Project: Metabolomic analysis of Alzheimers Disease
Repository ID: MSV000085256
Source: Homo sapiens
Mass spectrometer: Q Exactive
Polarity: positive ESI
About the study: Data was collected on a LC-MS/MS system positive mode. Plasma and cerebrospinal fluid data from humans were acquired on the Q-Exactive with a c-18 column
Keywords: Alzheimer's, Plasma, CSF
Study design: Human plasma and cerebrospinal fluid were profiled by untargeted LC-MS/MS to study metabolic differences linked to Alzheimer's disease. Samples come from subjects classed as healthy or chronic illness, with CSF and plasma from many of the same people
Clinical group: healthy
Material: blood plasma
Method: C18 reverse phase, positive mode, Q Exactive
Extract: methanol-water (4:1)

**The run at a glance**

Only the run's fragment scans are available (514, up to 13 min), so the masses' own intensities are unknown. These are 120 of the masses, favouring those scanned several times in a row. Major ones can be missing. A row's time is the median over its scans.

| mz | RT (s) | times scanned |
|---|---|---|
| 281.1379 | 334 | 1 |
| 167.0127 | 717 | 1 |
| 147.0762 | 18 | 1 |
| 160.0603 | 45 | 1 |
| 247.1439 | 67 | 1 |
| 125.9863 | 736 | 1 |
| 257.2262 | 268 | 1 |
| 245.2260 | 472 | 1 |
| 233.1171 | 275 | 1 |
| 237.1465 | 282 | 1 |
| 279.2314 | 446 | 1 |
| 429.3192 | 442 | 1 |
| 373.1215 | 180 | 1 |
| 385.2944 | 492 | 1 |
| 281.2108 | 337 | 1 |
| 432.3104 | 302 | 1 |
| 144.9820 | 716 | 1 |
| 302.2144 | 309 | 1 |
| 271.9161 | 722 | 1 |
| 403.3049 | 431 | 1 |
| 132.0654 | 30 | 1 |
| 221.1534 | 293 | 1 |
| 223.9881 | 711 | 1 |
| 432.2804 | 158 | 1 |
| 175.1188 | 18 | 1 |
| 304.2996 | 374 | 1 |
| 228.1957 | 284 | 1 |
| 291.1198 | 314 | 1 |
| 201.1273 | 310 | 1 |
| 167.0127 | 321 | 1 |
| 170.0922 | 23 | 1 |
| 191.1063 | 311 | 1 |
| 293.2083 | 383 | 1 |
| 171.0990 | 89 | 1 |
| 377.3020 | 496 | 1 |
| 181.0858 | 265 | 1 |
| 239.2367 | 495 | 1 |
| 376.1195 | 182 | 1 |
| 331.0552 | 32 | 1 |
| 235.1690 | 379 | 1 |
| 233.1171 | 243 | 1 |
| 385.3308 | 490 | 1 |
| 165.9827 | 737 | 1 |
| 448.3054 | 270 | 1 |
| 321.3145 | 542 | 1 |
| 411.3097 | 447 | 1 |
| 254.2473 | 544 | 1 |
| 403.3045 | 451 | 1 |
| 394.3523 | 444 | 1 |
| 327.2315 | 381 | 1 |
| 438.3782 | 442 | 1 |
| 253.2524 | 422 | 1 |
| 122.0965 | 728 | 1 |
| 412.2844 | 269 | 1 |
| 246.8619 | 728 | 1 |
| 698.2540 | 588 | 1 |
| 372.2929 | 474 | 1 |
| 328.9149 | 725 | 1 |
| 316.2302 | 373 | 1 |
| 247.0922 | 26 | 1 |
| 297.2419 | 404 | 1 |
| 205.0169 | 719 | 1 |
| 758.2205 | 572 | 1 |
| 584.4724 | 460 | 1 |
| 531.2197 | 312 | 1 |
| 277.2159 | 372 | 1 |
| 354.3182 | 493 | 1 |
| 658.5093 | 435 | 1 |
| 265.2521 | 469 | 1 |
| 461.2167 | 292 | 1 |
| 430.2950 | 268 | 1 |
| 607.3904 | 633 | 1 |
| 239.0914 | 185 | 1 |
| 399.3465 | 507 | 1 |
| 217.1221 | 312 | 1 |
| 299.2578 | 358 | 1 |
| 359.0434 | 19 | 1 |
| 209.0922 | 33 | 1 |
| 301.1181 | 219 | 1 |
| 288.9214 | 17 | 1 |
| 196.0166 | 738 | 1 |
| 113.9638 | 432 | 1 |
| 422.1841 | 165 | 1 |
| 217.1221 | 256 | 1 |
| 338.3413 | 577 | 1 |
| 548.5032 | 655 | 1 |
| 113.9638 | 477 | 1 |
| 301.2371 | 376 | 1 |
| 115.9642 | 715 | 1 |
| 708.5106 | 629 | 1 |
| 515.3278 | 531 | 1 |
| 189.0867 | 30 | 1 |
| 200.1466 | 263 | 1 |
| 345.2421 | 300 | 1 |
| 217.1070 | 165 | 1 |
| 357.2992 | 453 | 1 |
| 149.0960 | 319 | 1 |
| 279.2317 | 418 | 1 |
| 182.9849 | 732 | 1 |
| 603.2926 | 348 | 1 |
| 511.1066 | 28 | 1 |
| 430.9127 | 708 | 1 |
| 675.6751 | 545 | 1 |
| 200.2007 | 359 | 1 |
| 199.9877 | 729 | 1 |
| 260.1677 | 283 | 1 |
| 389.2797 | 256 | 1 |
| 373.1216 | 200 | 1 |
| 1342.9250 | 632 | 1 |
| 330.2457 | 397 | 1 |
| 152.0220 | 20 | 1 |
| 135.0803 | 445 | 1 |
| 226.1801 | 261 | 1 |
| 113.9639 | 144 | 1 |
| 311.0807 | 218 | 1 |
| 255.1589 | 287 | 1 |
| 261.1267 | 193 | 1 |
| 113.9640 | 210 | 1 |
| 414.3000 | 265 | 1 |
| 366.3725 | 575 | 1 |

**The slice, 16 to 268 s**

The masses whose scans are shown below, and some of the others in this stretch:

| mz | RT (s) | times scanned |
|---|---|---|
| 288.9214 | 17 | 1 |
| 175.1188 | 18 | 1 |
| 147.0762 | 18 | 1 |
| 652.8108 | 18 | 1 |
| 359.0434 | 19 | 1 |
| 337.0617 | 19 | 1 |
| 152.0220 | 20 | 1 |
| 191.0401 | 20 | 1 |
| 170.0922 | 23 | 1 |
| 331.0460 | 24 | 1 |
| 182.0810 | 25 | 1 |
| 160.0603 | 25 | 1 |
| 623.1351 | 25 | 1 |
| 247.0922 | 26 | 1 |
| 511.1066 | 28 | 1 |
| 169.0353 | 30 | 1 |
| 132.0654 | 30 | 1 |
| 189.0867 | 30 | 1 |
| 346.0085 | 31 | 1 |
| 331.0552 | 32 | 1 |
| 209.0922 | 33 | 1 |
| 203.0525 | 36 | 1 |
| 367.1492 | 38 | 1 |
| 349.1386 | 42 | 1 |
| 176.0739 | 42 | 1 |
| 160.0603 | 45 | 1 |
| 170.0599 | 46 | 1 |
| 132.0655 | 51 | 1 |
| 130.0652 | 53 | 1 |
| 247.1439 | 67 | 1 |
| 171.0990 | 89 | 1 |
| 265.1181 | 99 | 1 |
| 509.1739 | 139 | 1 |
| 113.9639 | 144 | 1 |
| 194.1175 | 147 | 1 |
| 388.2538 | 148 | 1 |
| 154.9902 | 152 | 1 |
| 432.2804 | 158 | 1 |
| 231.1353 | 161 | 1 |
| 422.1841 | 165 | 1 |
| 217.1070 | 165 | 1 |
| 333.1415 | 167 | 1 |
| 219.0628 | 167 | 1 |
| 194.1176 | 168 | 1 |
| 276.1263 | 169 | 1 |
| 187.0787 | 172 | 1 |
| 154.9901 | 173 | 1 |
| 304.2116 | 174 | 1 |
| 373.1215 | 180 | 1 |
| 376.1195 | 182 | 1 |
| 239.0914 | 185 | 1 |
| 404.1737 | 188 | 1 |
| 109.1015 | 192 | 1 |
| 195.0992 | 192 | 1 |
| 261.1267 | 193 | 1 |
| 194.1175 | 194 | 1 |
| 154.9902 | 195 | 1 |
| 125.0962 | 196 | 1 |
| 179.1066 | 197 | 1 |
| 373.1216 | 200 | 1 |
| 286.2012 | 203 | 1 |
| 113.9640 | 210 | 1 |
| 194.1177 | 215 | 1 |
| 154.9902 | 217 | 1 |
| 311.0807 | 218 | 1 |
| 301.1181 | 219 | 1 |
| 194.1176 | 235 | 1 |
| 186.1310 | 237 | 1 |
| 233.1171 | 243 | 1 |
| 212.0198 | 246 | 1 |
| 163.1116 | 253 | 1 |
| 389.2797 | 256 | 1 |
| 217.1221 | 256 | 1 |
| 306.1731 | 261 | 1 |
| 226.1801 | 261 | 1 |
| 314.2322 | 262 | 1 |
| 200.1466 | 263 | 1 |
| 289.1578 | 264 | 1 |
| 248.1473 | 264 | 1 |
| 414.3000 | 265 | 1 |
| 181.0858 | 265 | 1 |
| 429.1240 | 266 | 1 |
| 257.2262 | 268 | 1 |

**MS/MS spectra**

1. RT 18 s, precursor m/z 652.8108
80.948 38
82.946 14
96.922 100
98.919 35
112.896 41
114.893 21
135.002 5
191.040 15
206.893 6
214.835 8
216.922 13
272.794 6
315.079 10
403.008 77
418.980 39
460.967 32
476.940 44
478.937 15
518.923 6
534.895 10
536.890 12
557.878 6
Reads as inorganic or metal-containing ion.

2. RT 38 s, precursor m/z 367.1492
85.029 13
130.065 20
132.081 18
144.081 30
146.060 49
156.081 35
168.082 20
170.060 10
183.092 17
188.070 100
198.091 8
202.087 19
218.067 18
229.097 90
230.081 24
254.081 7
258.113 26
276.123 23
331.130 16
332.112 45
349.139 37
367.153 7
[M+H]+ of C17H22N2O7. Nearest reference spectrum 1-beta-D-Glucopyranosyl-L-tryptophan, NC(Cc1cn(C2OC(CO)C(O)C(O)C2O)c2ccccc12)C(=O)O; the fit is partial, so an isomer is as likely.
Annotated peaks:
  85.029 = C4H5O2+
  130.065 = C9H8N+
  132.081 = C9H10N+
  144.081 = C10H10N+
  146.060 = C9H8NO+
  156.081 = C11H10N+
  168.082 = C12H10N+
  170.060 = C11H8NO+
  183.092 = C12H11N2+
  188.070 = C11H10NO2+
  198.091 = C13H12NO+
  202.087 = C12H12NO2+
  218.067 = C8H12NO6+
  229.097 = C13H13N2O2+
  230.081 = C13H12NO3+
  258.113 = C15H16NO3+
  276.123 = C15H18NO4+
  367.153 = C17H23N2O7+ (precursor)

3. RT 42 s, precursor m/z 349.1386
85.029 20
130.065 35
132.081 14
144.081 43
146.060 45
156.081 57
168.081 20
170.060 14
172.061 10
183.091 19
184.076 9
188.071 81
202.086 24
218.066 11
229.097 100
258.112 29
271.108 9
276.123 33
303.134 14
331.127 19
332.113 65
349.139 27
Appears at about the same time as scan 2, and together they fit one molecule, C17H22N2O7, as [M+H]+ there and [M+H-H2O]+ here. So this ion is probably C17H21N2O6+.
Annotated peaks:
  85.029 = C4H5O2+
  130.065 = C9H8N+
  132.081 = C9H10N+
  144.081 = C10H10N+
  146.060 = C9H8NO+
  156.081 = C11H10N+
  168.081 = C12H10N+
  170.060 = C11H8NO+
  172.061 = C7H10NO4+
  183.091 = C12H11N2+
  184.076 = C12H10NO+
  188.071 = C11H10NO2+
  202.086 = C12H12NO2+
  218.066 = C8H12NO6+
  229.097 = C13H13N2O2+
  258.112 = C15H16NO3+
  271.108 = C15H15N2O3+
  276.123 = C15H18NO4+
  303.134 = C16H19N2O4+
  332.113 = C17H18NO6+
  349.139 = C17H21N2O6+ (precursor)

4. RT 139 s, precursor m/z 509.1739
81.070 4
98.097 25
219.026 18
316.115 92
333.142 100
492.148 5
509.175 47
Losses from the precursor: C6H8O6 to 333.142. Tentative formulas, best first: C27H29N2O6S+ 0.71. Under C27H29N2O6S+: fragments: 492.148 C27H26NO6S+, 333.142 C21H21N2S+, 316.115 C21H18NS+, 98.097 C6H12N+. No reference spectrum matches.

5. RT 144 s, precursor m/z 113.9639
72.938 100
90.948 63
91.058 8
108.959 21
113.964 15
Likely iron adduct ion: FeC2H4NO+.

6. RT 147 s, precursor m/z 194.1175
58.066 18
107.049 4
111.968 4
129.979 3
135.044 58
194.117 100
[M]+ of C11H16NO2; best candidate, uncertain: (4-carboxyphenyl)methyl-trimethylazanium, C[N+](C)(C)Cc1ccc(C(=O)O)cc1.
Annotated peaks:
  58.066 = C3H8N+
  107.049 = C7H7O+
  135.044 = C8H7O2+
  194.117 = C11H16NO2+ (precursor)
Possible structures for C11H16NO2 [M]+ (probability):
  (4-carboxyphenyl)methyl-trimethylazanium, C[N+](C)(C)Cc1ccc(C(=O)O)cc1, p=0.58
  (3-carboxyphenyl)methyl-trimethylazanium, C[N+](C)(C)Cc1cccc(C(=O)O)c1, p=0.06
  none of these, p=0.36

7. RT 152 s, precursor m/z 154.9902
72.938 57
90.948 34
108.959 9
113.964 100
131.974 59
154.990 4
Reads as inorganic or metal-containing ion.

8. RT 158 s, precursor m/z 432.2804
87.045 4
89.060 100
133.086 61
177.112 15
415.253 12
[M+NH4]+ of C18H38O10, probably Nonaethylene glycol, OCCOCCOCCOCCOCCOCCOCCOCCOCCO.
Annotated peaks:
  89.060 = C4H9O2+ from *CCOCCO
  133.086 = C6H13O3+ from *CCOCCOCCO
  177.112 = C8H17O4+ from *CCOCCOCCOCCO
  415.253 = C18H39O10+
Possible structures for C18H38O10 [M+NH4]+ (probability):
  Nonaethylene glycol, OCCOCCOCCOCCOCCOCCOCCOCCOCCO, p=0.88
  none of these, p=0.12

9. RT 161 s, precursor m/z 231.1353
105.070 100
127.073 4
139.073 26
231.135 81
[M+H]+ of C11H14N6; best candidate, uncertain: 2-N-[(2-methylphenyl)methyl]-1,3,5-triazine-2,4,6-triamine, Cc1ccccc1CNc1nc(N)nc(N)n1.
Possible structures for C11H14N6 [M+H]+ (probability):
  2-N-[(2-methylphenyl)methyl]-1,3,5-triazine-2,4,6-triamine, Cc1ccccc1CNc1nc(N)nc(N)n1, p=0.51
  2-N-[(4-methylphenyl)methyl]-1,3,5-triazine-2,4,6-triamine, Cc1ccc(CNc2nc(N)nc(N)n2)cc1, p=0.04
  none of these, p=0.45

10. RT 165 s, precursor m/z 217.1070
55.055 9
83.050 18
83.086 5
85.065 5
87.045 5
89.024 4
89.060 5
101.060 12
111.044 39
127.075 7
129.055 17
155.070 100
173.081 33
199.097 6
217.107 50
[M+H]+ of C10H16O5; best candidate, uncertain: Lactone G (AA-DEG), O=C1CCCCC(=O)OCCOCCO1.
Annotated peaks:
  55.055 = C4H7+
  83.050 = C5H7O+
  83.086 = C6H11+
  85.065 = C5H9O+
  87.045 = C4H7O2+
  89.024 = C3H5O3+
  89.060 = C4H9O2+
  101.060 = C5H9O2+
  111.044 = C6H7O2+
  127.075 = C7H11O2+
  129.055 = C6H9O3+
  155.070 = C8H11O3+
  173.081 = C8H13O4+
  199.097 = C10H15O4+
  217.107 = C10H17O5+ (precursor)
Possible structures for C10H16O5 [M+H]+ (probability):
  Lactone G (AA-DEG), O=C1CCCCC(=O)OCCOCCO1, p=0.62
  none of these, p=0.38

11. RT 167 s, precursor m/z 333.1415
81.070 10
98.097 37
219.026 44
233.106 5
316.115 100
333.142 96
[M+H]+ of C15H19F3N2O3; best candidate, uncertain: Flecainide meta-O-dealkylated, O=C(NCC1CCCCN1)c1cc(O)ccc1OCC(F)(F)F. Likely class: Benzene and substituted derivatives.
Annotated peaks:
  81.070 = C6H9+
  98.097 = C6H12N+
  219.026 = C9H6F3O3+
  316.115 = C15H17F3NO3+
  333.142 = C15H20F3N2O3+ (precursor)
Possible structures for C15H19F3N2O3 [M+H]+ (probability):
  Flecainide meta-O-dealkylated, O=C(NCC1CCCCN1)c1cc(O)ccc1OCC(F)(F)F, p=0.69
  none of these, p=0.31

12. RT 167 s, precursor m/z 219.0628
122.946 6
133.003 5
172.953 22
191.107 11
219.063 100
Best ion formula, uncertain: C10H12NaO4+.

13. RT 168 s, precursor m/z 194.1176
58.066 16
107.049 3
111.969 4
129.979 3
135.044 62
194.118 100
[M]+ of C11H16NO2; best candidate, uncertain: (4-carboxyphenyl)methyl-trimethylazanium, C[N+](C)(C)Cc1ccc(C(=O)O)cc1.
Annotated peaks:
  58.066 = C3H8N+
  107.049 = C7H7O+
  135.044 = C8H7O2+
  194.118 = C11H16NO2+ (precursor)
Possible structures for C11H16NO2 [M]+ (probability):
  (4-carboxyphenyl)methyl-trimethylazanium, C[N+](C)(C)Cc1ccc(C(=O)O)cc1, p=0.58
  (3-carboxyphenyl)methyl-trimethylazanium, C[N+](C)(C)Cc1cccc(C(=O)O)c1, p=0.06
  none of these, p=0.36

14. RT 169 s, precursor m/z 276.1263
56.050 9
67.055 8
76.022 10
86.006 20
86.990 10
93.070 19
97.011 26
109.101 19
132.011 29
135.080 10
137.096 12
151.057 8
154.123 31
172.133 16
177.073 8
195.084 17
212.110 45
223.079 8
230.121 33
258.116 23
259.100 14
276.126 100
[M+H]+ of C12H21NO4S; best candidate, uncertain: 2-(7-carboxyheptyl)-1,3-thiazolidine-4-carboxylic acid, O=C(O)CCCCCCCC1NC(C(=O)O)CS1.
Annotated peaks:
  56.050 = C3H6N+
  67.055 = C5H7+
  76.022 = C2H6NS+
  86.006 = C3H4NS+
  86.990 = C3H3OS+
  93.070 = C7H9+
  97.011 = C5H5S+
  109.101 = C8H13+
  132.011 = C4H6NO2S+
  135.080 = C9H11O+
  137.096 = C9H13O+
  151.057 = C9H11S+
  154.123 = C9H16NO+
  172.133 = C9H18NO2+
  177.073 = C11H13S+
  195.084 = C11H15OS+
  212.110 = C11H18NOS+
  223.079 = C12H15O2S+
  230.121 = C11H20NO2S+
  258.116 = C12H20NO3S+
  259.100 = C12H19O4S+
  276.126 = C12H22NO4S+ (precursor)
Possible structures for C12H21NO4S [M+H]+ (probability):
  2-(7-carboxyheptyl)-1,3-thiazolidine-4-carboxylic acid, O=C(O)CCCCCCCC1NC(C(=O)O)CS1, p=0.68
  none of these, p=0.32

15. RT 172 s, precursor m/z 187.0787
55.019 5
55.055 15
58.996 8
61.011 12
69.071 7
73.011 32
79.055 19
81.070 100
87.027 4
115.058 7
Best ion formula, uncertain: C9H15O2S+.
Annotated peaks:
  55.019 = C3H3O+
  55.055 = C4H7+
  58.996 = C2H3S+
  61.011 = C2H5S+
  69.071 = C5H9+
  73.011 = C3H5S+
  79.055 = C6H7+
  81.070 = C6H9+
  87.027 = C4H7S+
  115.058 = C6H11S+

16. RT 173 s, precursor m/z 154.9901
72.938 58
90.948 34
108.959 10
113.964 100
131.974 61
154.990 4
Reads as inorganic or metal-containing ion.

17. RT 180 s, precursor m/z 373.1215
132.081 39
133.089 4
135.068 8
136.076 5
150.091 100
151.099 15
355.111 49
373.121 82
[M+H]+ of C19H20N2O4S, probably Hydroxypioglitazone, CC(O)c1ccc(CCOc2ccc(CC3SC(=O)NC3=O)cc2)nc1.
Annotated peaks:
  132.081 = C9H10N+
  136.076 = C8H10NO+ from *Cc1ccc(C(C)O)cn1
  150.091 = C9H12NO+ from *CCc1ccc(C(C)O)cn1
  151.099 = C9H13NO+•
  355.111 = C19H19N2O3S+
  373.121 = C19H21N2O4S+ (precursor)
Possible structures for C19H20N2O4S [M+H]+ (probability):
  Hydroxypioglitazone, CC(O)c1ccc(CCOc2ccc(CC3SC(=O)NC3=O)cc2)nc1, p=0.84
  CCc1ccc(C(O)COc2ccc(CC3SC(=O)NC3=O)cc2)nc1, p=0.06
  none of these, p=0.10

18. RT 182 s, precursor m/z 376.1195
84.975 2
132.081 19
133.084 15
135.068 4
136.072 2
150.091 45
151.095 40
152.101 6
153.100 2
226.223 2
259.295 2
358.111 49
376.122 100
Losses from the precursor: H2O to 358.111. By mass alone: 150.091 C9H12NO+, 132.081 C9H10N+. No confident formula. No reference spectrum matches.

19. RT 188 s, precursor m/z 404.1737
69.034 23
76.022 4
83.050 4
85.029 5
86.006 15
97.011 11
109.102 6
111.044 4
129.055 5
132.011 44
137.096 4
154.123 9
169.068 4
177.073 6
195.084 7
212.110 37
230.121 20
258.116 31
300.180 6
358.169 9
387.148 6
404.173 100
Losses from the precursor: NH3 to 387.148, CH2O2 to 358.169, C6H10O4 to 258.116. Tentative formulas, best first: C18H30NO7S+ 0.89. Under C18H30NO7S+: fragment formulas: 387.148 C18H27O7S+, 358.169 C17H28NO5S+, 300.180 C15H26NO5+, 258.116 C12H20NO3S+, 230.121 C11H20NO2S+, 212.110 C11H18NOS+, 195.084 C11H15OS+, 177.073 C11H13S+, 169.068 C9H13OS+, 154.123 C9H16NO+, 137.096 C9H13O+, 132.011 C4H6NO2S+, 129.055 C6H9O3+, 111.044 C6H7O2+, 109.102 C8H13+, 97.011 C5H5S+, 86.006 C3H4NS+, 85.029 C4H5O2+, 83.050 C5H7O+, 76.022 C2H6NS+, 69.034 C4H5O+. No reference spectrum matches.

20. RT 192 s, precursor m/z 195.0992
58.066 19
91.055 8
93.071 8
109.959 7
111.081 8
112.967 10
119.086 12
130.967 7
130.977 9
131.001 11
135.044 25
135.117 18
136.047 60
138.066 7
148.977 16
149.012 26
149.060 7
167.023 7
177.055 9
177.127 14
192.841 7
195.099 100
By mass alone: 138.066 C6H8N3O+. No confident formula. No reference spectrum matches.

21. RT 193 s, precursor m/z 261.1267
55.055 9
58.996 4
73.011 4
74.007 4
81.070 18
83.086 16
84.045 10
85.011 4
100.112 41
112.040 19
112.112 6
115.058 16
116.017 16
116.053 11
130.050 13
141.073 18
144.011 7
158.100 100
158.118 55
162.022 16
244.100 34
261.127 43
Tentatively 2-[(2-pentyl-1,3-thiazolidine-4-carbonyl)amino]acetic acid, CCCCCC1NC(C(=O)NCC(=O)O)CS1 or a related isomer (C11H20N2O3S, [M+H]+). Likely class: Carboxylic acids and derivatives.
Annotated peaks:
  55.055 = C4H7+
  58.996 = C2H3S+
  81.070 = C6H9+
  83.086 = C6H11+
  84.045 = C4H6NO+
  100.112 = C6H14N+
  112.040 = C5H6NO2+
  112.112 = C7H14N+
  115.058 = C6H11S+
  116.017 = C4H6NOS+
  116.053 = C5H10NS+
  130.050 = C5H8NO3+
  141.073 = C8H13S+
  144.011 = C5H6NO2S+
  158.100 = C8H16NS+
  158.118 = C8H16NO2+
  162.022 = C5H8NO3S+
  244.100 = C11H18NO3S+
  261.127 = C11H21N2O3S+ (precursor)

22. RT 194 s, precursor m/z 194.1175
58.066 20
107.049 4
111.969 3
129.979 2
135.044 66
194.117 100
[M]+ of C11H16NO2; best candidate, uncertain: (4-carboxyphenyl)methyl-trimethylazanium, C[N+](C)(C)Cc1ccc(C(=O)O)cc1.
Annotated peaks:
  58.066 = C3H8N+
  107.049 = C7H7O+
  135.044 = C8H7O2+
  194.117 = C11H16NO2+ (precursor)
Possible structures for C11H16NO2 [M]+ (probability):
  (4-carboxyphenyl)methyl-trimethylazanium, C[N+](C)(C)Cc1ccc(C(=O)O)cc1, p=0.58
  (3-carboxyphenyl)methyl-trimethylazanium, C[N+](C)(C)Cc1cccc(C(=O)O)c1, p=0.06
  none of these, p=0.36

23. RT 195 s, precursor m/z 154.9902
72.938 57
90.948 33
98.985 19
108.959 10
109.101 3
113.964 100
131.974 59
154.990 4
Reads as inorganic or metal-containing ion.

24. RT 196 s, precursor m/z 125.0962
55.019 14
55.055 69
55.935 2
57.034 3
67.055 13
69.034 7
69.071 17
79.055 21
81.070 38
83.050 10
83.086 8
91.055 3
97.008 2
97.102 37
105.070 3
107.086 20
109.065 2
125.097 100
C8H13O+; most likely C8H12O as [M+H]+. No structure assigned.
Annotated peaks:
  55.019 = C3H3O+
  55.055 = C4H7+
  67.055 = C5H7+
  69.034 = C4H5O+
  69.071 = C5H9+
  79.055 = C6H7+
  81.070 = C6H9+
  83.050 = C5H7O+
  83.086 = C6H11+
  91.055 = C7H7+
  97.102 = C7H13+
  107.086 = C8H11+
  125.097 = C8H13O+ (precursor)

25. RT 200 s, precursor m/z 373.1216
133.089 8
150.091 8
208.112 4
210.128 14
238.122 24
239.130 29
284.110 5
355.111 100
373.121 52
Tentatively CCc1ccc(C(O)COc2ccc(CC3SC(=O)NC3=O)cc2)nc1 or a related isomer (C19H20N2O4S, [M+H]+).
Annotated peaks:
  150.091 = C9H12NO+
  210.128 = C15H16N+
  238.122 = C16H16NO+
  239.130 = C16H17NO+•
  284.110 = C17H18NOS+
  355.111 = C19H19N2O3S+
  373.121 = C19H21N2O4S+ (precursor)
Possible structures for C19H20N2O4S [M+H]+ (probability):
  CCc1ccc(C(O)COc2ccc(CC3SC(=O)NC3=O)cc2)nc1, p=0.31
  Hydroxypioglitazone, CC(O)c1ccc(CCOc2ccc(CC3SC(=O)NC3=O)cc2)nc1, p=0.29
  none of these, p=0.40

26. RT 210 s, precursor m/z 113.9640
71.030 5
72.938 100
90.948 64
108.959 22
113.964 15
Likely iron adduct ion: FeC2H4NO+.

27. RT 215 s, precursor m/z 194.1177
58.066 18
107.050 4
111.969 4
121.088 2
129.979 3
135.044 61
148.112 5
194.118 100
[M]+ of C11H16NO2; best candidate, uncertain: (4-carboxyphenyl)methyl-trimethylazanium, C[N+](C)(C)Cc1ccc(C(=O)O)cc1.
Annotated peaks:
  58.066 = C3H8N+
  107.050 = C7H7O+
  135.044 = C8H7O2+
  148.112 = C10H14N+
  194.118 = C11H16NO2+ (precursor)
Possible structures for C11H16NO2 [M]+ (probability):
  (4-carboxyphenyl)methyl-trimethylazanium, C[N+](C)(C)Cc1ccc(C(=O)O)cc1, p=0.58
  (3-carboxyphenyl)methyl-trimethylazanium, C[N+](C)(C)Cc1cccc(C(=O)O)c1, p=0.06
  none of these, p=0.36

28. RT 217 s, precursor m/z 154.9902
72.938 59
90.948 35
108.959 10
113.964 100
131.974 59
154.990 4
Reads as inorganic or metal-containing ion.

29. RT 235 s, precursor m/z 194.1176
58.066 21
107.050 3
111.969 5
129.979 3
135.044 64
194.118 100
[M]+ of C11H16NO2; best candidate, uncertain: (4-carboxyphenyl)methyl-trimethylazanium, C[N+](C)(C)Cc1ccc(C(=O)O)cc1.
Annotated peaks:
  58.066 = C3H8N+
  107.050 = C7H7O+
  135.044 = C8H7O2+
  194.118 = C11H16NO2+ (precursor)
Possible structures for C11H16NO2 [M]+ (probability):
  (4-carboxyphenyl)methyl-trimethylazanium, C[N+](C)(C)Cc1ccc(C(=O)O)cc1, p=0.58
  (3-carboxyphenyl)methyl-trimethylazanium, C[N+](C)(C)Cc1cccc(C(=O)O)c1, p=0.06
  none of these, p=0.36

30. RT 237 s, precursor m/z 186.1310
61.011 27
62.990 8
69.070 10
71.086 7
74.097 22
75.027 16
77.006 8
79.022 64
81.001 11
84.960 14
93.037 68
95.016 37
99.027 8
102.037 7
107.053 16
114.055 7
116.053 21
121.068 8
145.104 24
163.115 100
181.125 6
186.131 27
Best ion formula, uncertain: C10H20NS+. May be an in-source fragment.

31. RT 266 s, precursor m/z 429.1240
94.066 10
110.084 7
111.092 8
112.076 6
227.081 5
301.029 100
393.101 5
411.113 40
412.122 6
Best ion formula, uncertain: C17H19F6N2O4+.
Annotated peaks:
  111.092 = C6H11N2+
  112.076 = C6H10NO+
  227.081 = C13H11N2O2+
  411.113 = C17H17F6N2O3+

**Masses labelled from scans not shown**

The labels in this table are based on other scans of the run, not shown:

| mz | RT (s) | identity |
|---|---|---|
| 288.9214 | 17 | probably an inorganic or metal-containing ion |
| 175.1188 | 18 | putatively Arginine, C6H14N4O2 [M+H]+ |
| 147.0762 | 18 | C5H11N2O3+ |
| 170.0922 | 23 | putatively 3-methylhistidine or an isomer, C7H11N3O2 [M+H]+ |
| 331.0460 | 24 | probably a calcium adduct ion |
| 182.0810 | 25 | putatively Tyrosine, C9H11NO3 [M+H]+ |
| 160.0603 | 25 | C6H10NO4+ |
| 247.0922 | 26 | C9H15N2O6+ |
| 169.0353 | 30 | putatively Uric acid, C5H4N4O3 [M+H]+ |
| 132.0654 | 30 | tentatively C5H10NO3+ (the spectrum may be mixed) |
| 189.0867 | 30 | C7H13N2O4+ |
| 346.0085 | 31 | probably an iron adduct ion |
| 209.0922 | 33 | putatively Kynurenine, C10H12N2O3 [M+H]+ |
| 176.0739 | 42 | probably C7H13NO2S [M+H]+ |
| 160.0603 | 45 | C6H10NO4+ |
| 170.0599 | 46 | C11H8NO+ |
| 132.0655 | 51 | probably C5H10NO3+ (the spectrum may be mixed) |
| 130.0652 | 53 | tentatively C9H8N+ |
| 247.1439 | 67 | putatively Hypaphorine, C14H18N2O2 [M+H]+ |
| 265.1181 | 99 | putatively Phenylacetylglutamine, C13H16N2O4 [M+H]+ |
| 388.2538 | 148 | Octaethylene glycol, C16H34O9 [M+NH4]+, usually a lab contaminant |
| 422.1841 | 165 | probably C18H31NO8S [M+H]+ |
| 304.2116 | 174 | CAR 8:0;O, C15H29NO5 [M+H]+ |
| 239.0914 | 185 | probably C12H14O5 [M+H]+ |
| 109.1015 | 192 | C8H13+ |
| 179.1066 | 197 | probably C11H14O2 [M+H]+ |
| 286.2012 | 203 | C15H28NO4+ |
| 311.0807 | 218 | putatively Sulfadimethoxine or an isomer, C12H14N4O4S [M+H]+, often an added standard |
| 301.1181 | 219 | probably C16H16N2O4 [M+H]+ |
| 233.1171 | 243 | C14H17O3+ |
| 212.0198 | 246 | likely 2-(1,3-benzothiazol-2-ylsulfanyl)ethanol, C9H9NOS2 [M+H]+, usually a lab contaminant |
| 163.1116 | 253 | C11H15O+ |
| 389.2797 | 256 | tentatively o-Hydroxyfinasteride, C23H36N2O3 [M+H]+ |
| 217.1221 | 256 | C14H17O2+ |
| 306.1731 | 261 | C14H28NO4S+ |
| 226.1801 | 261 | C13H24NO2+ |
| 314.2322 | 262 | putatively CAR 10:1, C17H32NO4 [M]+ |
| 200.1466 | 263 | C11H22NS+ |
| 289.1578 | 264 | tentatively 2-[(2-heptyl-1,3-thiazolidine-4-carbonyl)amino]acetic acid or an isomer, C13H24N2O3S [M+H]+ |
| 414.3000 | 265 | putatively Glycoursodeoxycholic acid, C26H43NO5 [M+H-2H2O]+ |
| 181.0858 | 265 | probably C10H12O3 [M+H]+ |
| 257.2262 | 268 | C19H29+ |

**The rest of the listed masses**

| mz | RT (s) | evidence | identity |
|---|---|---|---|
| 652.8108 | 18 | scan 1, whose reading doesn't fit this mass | no label |
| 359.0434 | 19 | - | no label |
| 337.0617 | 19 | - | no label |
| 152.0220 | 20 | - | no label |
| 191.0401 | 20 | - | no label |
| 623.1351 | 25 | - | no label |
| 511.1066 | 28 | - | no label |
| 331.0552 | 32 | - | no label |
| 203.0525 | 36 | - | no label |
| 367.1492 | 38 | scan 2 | tentatively 1-beta-D-Glucopyranosyl-L-tryptophan or an isomer, C17H22N2O7 [M+H]+ |
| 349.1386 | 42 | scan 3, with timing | probably [M+H-H2O]+ of the molecule that gives 367.1492 (tentatively 1-beta-D-Glucopyranosyl-L-tryptophan or an isomer) |
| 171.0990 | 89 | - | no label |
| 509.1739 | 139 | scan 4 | no label |
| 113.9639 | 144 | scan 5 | probably an iron adduct ion |
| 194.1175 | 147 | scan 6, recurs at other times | tentatively (4-carboxyphenyl)methyl-trimethylazanium, C11H16NO2 [M]+, usually a lab contaminant (perhaps background, or a peak's tail) |
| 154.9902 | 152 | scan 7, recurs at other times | probably an inorganic or metal-containing ion (perhaps background, or a peak's tail) |
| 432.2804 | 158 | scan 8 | likely Nonaethylene glycol, C18H38O10 [M+NH4]+, usually a lab contaminant |
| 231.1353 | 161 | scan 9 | tentatively 2-N-[(2-methylphenyl)methyl]-1,3,5-triazine-2,4,6-triamine, C11H14N6 [M+H]+ |
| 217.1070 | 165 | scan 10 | tentatively Lactone G (AA-DEG), C10H16O5 [M+H]+, usually a lab contaminant |
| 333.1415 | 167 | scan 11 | tentatively Flecainide meta-O-dealkylated, C15H19F3N2O3 [M+H]+ |
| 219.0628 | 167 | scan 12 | tentatively C10H12NaO4+ |
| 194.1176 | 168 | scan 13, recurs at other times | tentatively (4-carboxyphenyl)methyl-trimethylazanium, C11H16NO2 [M]+, usually a lab contaminant (perhaps background, or a peak's tail) |
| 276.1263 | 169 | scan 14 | tentatively 2-(7-carboxyheptyl)-1,3-thiazolidine-4-carboxylic acid, C12H21NO4S [M+H]+ |
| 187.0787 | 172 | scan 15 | tentatively C9H15O2S+ |
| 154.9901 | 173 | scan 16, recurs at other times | probably an inorganic or metal-containing ion (perhaps background, or a peak's tail) |
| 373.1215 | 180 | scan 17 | likely Hydroxypioglitazone, C19H20N2O4S [M+H]+ |
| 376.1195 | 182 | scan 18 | no label |
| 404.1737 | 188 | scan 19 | no label |
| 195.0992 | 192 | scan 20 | no label |
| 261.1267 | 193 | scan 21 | tentatively 2-[(2-pentyl-1,3-thiazolidine-4-carbonyl)amino]acetic acid or an isomer, C11H20N2O3S [M+H]+ |
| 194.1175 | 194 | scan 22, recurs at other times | tentatively (4-carboxyphenyl)methyl-trimethylazanium, C11H16NO2 [M]+, usually a lab contaminant (perhaps background, or a peak's tail) |
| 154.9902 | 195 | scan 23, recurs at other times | probably an inorganic or metal-containing ion (perhaps background, or a peak's tail) |
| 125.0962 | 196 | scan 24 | probably C8H12O [M+H]+ |
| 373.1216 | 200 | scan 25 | tentatively CCc1ccc(C(O)COc2ccc(CC3SC(=O)NC3=O)cc2)nc1 or an isomer, C19H20N2O4S [M+H]+ |
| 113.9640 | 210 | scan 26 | probably an iron adduct ion |
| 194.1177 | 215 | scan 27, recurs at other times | tentatively (4-carboxyphenyl)methyl-trimethylazanium, C11H16NO2 [M]+, usually a lab contaminant (perhaps background, or a peak's tail) |
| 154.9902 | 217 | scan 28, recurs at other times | probably an inorganic or metal-containing ion (perhaps background, or a peak's tail) |
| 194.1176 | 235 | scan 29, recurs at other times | tentatively (4-carboxyphenyl)methyl-trimethylazanium, C11H16NO2 [M]+, usually a lab contaminant (perhaps background, or a peak's tail) |
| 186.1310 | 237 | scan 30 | tentatively C10H20NS+ |
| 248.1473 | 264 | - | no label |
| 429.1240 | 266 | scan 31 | tentatively C17H19F6N2O4+ |

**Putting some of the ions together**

- At 38 s, 2 masses probably come from one molecule, tentatively 1-beta-D-Glucopyranosyl-L-tryptophan or an isomer (C17H22N2O7): 367.1492 [M+H]+ and 349.1386 [M+H-H2O]+.